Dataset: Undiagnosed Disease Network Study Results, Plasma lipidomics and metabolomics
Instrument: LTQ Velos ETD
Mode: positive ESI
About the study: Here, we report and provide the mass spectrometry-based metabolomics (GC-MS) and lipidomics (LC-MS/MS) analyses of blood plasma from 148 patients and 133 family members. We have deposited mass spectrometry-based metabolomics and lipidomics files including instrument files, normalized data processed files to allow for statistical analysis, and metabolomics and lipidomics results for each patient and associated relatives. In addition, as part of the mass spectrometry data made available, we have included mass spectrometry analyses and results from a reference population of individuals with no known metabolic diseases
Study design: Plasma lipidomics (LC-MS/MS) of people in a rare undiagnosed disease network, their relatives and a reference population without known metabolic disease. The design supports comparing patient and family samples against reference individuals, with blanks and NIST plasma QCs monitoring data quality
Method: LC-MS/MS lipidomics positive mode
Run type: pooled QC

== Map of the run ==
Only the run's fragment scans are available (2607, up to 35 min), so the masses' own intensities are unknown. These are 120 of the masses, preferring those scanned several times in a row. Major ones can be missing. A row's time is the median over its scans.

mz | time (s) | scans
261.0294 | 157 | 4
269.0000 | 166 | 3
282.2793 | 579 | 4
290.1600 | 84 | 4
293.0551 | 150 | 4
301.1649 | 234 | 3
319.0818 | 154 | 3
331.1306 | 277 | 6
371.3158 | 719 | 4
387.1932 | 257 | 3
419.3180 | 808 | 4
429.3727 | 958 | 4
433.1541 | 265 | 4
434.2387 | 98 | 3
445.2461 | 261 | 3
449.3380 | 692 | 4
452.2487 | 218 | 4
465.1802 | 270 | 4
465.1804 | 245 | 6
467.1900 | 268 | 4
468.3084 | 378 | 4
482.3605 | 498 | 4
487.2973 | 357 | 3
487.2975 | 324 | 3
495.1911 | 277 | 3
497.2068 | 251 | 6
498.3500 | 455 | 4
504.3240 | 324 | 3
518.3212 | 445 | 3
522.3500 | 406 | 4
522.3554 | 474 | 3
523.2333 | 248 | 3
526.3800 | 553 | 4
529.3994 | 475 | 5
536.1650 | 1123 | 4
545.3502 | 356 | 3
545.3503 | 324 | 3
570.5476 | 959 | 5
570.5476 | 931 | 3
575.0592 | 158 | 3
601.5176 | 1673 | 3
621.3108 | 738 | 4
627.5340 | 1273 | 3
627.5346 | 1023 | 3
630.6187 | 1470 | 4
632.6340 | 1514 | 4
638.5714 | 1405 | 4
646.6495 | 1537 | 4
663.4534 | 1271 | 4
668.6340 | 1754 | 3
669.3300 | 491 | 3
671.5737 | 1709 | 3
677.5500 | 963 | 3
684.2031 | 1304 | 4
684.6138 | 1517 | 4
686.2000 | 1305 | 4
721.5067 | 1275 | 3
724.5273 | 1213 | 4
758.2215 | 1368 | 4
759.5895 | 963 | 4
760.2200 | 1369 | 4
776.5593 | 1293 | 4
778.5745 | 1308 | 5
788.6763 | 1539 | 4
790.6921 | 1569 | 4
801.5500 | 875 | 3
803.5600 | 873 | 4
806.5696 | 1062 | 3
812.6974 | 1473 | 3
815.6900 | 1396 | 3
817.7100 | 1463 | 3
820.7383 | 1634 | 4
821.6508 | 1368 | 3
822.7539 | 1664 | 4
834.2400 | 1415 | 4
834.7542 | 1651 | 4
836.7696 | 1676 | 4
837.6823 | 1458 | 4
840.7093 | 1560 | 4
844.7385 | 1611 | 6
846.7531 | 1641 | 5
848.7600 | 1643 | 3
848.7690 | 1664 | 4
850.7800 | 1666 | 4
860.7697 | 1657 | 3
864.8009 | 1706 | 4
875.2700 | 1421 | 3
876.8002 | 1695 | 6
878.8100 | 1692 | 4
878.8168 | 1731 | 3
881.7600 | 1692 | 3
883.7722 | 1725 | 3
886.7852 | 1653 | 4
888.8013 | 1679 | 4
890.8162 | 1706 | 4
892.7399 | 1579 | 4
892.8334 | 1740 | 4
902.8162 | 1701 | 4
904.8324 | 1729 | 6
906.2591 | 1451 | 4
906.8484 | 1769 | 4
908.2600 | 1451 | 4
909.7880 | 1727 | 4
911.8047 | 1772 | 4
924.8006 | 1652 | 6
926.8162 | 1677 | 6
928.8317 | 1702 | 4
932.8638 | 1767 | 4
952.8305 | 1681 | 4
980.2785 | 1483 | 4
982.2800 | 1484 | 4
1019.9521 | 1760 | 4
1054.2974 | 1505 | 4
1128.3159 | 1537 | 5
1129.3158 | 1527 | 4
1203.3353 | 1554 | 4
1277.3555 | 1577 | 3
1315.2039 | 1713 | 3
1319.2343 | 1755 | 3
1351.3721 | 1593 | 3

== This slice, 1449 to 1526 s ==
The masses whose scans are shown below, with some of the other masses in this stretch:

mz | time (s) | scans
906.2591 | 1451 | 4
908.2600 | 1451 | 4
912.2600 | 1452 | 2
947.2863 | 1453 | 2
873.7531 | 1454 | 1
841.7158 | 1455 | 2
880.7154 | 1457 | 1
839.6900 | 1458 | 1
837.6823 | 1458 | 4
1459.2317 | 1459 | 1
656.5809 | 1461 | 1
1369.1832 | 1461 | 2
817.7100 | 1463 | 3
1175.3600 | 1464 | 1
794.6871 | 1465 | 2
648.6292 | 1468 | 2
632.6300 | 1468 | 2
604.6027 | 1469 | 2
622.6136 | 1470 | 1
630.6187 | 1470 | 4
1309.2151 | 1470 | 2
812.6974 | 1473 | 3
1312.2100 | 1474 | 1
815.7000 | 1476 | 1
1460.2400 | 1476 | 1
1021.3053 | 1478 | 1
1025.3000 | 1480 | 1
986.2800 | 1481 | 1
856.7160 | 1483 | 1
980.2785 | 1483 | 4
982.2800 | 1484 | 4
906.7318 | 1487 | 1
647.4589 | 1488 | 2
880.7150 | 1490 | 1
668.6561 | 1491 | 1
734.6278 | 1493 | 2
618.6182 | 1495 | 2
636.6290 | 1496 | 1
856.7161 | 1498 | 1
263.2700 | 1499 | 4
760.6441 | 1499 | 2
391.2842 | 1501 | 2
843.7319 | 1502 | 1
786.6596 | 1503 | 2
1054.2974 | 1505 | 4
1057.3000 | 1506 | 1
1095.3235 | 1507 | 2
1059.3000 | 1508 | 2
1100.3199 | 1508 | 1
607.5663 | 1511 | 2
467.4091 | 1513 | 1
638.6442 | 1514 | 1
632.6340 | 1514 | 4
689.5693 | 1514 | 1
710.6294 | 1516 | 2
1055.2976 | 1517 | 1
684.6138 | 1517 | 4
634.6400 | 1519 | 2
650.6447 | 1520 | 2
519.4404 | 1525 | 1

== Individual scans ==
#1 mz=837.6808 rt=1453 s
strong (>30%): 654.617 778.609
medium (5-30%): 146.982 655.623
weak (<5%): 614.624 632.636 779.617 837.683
Probably SM 42:1;O2, C47H95N2O6P, as [M+Na]+. Confidence 0.83.
Annotated peaks:
146.982 = C2H5NaO4P+
778.609 = C44H86NNaO6P+ (C3H9N lost)
837.683 = C47H95N2NaO6P+ precursor

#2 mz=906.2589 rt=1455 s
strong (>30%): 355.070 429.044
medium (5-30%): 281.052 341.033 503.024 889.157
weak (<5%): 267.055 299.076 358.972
Reads as siloxane background ion. A better scan would help confirm this. Confidence 0.93.

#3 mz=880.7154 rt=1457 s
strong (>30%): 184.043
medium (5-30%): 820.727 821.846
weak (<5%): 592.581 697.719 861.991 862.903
Best ion formula, uncertain: C52H99NO7P+. Confidence 0.75.

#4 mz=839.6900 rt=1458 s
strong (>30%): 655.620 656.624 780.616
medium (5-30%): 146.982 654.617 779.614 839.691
Best ion formula, uncertain: C47H95N2NaO6P+. What was isolated is the M+2 isotope of that ion. Confidence 0.53.

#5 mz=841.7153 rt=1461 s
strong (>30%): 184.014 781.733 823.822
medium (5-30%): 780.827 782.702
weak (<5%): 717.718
Probably SM 44:2;O2, C49H97N2O6P, as [M+H]+. A better scan would help confirm this. Confidence 0.78.

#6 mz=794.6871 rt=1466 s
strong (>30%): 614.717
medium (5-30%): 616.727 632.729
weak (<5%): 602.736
The ion is C48H92NO7+. A better scan would help confirm this. Much of the strong signal is not assigned to this ion.

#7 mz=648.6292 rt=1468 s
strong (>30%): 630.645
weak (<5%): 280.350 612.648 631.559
The ion is C42H82NO3+. A better scan would help confirm this. Much of the strong signal is not assigned to this ion.

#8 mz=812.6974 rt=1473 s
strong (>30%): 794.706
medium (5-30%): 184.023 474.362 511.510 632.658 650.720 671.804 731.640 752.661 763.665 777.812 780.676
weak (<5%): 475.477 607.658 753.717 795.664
The ion is C48H94NO8+. A better scan would help confirm this.

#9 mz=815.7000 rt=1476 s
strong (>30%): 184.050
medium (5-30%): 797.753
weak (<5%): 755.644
A weak lead: SM 42:1;O2, C47H95N2O6P, [M+H]+. Confidence 0.64.

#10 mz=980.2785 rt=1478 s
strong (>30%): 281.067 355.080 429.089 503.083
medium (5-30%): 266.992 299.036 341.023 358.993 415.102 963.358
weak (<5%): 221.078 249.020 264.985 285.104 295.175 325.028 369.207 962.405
C45H51NNaO22+; most likely C45H51NO22 as [M+Na]+. No structure assigned. A better scan would help confirm this. Confidence 0.86.
Annotated peaks:
281.067 = C13H13O7+

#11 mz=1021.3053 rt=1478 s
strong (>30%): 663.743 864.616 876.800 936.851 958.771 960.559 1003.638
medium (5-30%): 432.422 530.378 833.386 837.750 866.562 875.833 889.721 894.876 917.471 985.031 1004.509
Best ion formula, uncertain: C47H54N2NaO22+. Another ion of the same compound would help confirm this. Much of the strong signal is not assigned to this ion.

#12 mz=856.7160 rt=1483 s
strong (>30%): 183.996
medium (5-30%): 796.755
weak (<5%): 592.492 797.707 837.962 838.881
Best ion formula, uncertain: C50H99NO7P+. A better scan would help confirm this.

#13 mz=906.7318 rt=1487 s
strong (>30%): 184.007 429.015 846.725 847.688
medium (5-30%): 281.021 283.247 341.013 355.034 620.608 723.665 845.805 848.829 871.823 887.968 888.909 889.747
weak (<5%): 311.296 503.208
Best ion formula, uncertain: C54H101NO7P+. A better scan would help confirm this.

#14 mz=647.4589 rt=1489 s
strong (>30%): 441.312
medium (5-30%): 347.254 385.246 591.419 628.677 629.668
Best ion formula, uncertain: C42H64O3P+. A better scan would help confirm this.

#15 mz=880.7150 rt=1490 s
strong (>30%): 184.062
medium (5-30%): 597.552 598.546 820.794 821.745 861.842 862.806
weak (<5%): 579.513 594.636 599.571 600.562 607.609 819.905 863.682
Probably PC O-44:4, C52H98NO7P, as [M+H]+. A better scan would help confirm this. Confidence 0.81.
Annotated peaks:
184.062 = C8H10NO4+

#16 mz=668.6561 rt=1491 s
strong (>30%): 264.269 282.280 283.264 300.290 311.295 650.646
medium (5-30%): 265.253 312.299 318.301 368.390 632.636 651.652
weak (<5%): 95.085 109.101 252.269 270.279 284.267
Probably Cer 42:0;O3, C42H85NO4, as [M+H]+. Confidence 0.75.
Annotated peaks:
252.269 = C17H34N+
264.269 = C18H34N+
265.253 = C18H33O+
282.280 = C18H36NO+
283.264 = C18H35O2+
300.290 = C18H38NO2+
311.295 = C20H39O2+
318.301 = C18H40NO3+
368.390 = C24H50NO+
632.636 = C42H82NO2+ (2 H2O lost)
650.646 = C42H84NO3+ (H2O lost)

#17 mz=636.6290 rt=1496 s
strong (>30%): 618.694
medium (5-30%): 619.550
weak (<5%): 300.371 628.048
Reads as inorganic or metal-containing ion. Confidence 0.80.

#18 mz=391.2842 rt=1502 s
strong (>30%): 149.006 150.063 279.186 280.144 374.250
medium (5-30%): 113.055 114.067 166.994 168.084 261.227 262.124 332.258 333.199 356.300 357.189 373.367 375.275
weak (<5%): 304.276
The ion is C24H39O4+. A better scan would help confirm this. Much of the strong signal is not assigned to this ion.

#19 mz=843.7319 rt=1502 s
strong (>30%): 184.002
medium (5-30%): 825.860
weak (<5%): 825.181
A weak lead: SM 44:0;O3, C49H101N2O7P, [M+H-H2O]+. Confidence 0.53.
Annotated peaks:
184.002 = C3H7NO6P+

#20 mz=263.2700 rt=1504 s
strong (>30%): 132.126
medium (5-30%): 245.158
Best ion formula, uncertain: C14H35N2O2+. A better scan would help confirm this. Confidence 0.73.

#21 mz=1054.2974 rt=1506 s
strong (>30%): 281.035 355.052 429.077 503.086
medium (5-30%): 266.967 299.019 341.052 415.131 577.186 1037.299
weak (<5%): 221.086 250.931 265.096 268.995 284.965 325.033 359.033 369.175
Reads as siloxane background ion. A better scan would help confirm this. Confidence 0.93.

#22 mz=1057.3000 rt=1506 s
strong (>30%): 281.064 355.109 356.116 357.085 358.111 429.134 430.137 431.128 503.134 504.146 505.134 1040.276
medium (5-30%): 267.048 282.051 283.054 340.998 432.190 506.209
Reads as siloxane background ion. A better scan would help confirm this. Confidence 0.93.

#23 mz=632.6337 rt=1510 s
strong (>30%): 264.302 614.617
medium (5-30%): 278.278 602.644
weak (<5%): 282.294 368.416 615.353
Best ion formula, uncertain: C42H82NO2+. A better scan would help confirm this.

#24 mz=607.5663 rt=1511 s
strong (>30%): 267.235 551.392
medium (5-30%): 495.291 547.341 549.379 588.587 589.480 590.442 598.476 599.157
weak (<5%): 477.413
The ion is C39H75O4+. A better scan would help confirm this.

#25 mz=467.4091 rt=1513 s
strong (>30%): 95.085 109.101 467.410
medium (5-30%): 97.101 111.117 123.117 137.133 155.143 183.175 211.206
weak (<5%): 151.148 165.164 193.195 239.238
Best ion formula, uncertain: C29H55O4+. Confidence 0.66. Likely class: Glycerolipids.
Annotated peaks:
95.085 = C7H11+
97.101 = C7H13+
109.101 = C8H13+
111.117 = C8H15+
123.117 = C9H15+
137.133 = C10H17+
155.143 = C10H19O+
165.164 = C12H21+
183.175 = C12H23O+
193.195 = C14H25+
211.206 = C14H27O+
467.410 = C29H55O4+ precursor

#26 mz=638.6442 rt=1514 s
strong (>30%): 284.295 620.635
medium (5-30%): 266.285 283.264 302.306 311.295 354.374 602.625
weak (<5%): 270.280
Probably Cer 41:0;O2, C41H83NO3, as [M+H]+. Confidence 0.81.
Annotated peaks:
266.285 = C18H36N+
283.264 = C18H35O2+
284.295 = C18H38NO+
302.306 = C18H40NO2+
311.295 = C20H39O2+
354.374 = C23H48NO+
602.625 = C41H80NO+ (2 H2O lost)
620.635 = C41H82NO2+ (H2O lost)

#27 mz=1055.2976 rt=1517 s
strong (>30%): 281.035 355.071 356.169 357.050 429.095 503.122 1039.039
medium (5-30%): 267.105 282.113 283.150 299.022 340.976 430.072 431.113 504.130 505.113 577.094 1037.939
Reads as siloxane background ion. A better scan would help confirm this. Confidence 0.93.

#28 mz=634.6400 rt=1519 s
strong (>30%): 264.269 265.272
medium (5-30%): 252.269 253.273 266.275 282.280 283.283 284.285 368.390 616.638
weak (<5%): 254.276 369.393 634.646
Best ion formula, uncertain: C42H82NO2+. What was isolated is the M+2 isotope of that ion.

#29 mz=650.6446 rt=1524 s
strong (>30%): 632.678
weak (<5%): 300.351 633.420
Best ion formula, uncertain: C42H84NO3+. Much of the strong signal is not assigned to this ion.

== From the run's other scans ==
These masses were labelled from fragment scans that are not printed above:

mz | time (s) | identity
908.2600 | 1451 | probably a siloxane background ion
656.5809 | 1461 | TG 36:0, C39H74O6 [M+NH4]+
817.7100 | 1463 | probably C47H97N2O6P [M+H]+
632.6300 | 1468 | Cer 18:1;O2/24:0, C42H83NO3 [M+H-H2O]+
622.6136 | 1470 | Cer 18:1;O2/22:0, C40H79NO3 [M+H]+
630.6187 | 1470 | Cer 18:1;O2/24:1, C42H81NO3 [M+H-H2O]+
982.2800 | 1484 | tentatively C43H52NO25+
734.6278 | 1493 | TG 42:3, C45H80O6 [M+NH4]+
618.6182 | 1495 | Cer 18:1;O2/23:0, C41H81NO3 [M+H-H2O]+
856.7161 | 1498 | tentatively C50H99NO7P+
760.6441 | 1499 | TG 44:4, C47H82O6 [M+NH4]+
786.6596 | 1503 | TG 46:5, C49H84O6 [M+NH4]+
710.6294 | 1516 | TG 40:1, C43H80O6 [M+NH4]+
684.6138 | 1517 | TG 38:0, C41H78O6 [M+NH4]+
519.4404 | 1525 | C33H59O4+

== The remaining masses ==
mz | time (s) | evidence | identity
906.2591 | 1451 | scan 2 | probably a siloxane background ion
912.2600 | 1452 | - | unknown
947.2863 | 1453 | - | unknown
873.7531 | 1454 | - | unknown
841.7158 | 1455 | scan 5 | likely SM 44:2;O2, C49H97N2O6P [M+H]+
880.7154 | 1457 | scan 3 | tentatively C52H99NO7P+
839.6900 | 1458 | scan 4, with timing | probably [M+Na]+ of the molecule that gives 817.7100 (C47H97N2O6P)
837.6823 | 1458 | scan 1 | likely SM 42:1;O2, C47H95N2O6P [M+Na]+
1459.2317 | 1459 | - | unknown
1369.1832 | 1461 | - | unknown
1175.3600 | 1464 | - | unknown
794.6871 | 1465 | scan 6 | probably C48H92NO7+ (the spectrum may be mixed)
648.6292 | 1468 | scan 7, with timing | probably [M+H]+ of the molecule that gives 630.6187 (Cer 18:1;O2/24:1)
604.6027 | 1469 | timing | probably [M+H-H2O]+ of the molecule that gives 622.6136 (Cer 18:1;O2/22:0)
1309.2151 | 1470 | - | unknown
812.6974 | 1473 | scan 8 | probably C48H94NO8+
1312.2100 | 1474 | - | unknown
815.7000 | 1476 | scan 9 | tentatively SM 42:1;O2, C47H95N2O6P [M+H]+
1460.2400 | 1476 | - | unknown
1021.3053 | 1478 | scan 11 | tentatively C47H54N2NaO22+ (the spectrum may be mixed)
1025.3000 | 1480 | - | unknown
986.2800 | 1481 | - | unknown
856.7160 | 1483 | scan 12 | tentatively C50H99NO7P+
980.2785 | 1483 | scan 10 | probably C45H51NO22 [M+Na]+
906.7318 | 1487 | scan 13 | tentatively C54H101NO7P+
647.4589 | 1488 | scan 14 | tentatively C42H64O3P+
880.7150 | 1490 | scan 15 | likely PC O-44:4, C52H98NO7P [M+H]+
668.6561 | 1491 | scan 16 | likely Cer 42:0;O3, C42H85NO4 [M+H]+
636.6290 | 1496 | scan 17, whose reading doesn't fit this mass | unknown
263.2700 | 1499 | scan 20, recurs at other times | tentatively C14H35N2O2+ (perhaps background, or a peak's tail)
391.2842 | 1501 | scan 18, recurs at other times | probably C24H39O4+ (the spectrum may be mixed) (perhaps background, or a peak's tail)
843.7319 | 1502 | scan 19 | tentatively SM 44:0;O3, C49H101N2O7P [M+H-H2O]+
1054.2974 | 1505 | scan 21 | probably a siloxane background ion
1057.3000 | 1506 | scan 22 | probably a siloxane background ion
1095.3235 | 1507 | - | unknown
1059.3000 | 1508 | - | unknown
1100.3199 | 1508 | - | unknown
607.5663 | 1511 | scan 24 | probably C39H75O4+
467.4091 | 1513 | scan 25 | tentatively C29H55O4+
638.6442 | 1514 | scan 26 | likely Cer 41:0;O2, C41H83NO3 [M+H]+
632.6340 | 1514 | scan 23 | tentatively C42H82NO2+
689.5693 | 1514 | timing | probably [M+Na]+ of the molecule that gives 684.6138 (TG 38:0)
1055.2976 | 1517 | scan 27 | probably a siloxane background ion
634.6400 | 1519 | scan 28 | perhaps an isotope peak of C42H82NO2+
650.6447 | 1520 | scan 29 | tentatively C42H84NO3+ (the spectrum may be mixed)

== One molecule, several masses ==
- At 1463 s, 2 masses probably come from one molecule, C47H97N2O6P: 817.7100 [M+H]+ and 839.6900 [M+Na]+.
- At 1470 s, 2 masses probably come from one molecule, Cer 18:1;O2/22:0 (C40H79NO3): 622.6136 [M+H]+ and 604.6027 [M+H-H2O]+.
- At 1470 s, 2 masses probably come from one molecule, Cer 18:1;O2/24:1 (C42H81NO3): 630.6187 [M+H-H2O]+ and 648.6292 [M+H]+.
- At 1517 s, 2 masses probably come from one molecule, TG 38:0 (C41H78O6): 684.6138 [M+NH4]+ and 689.5693 [M+Na]+.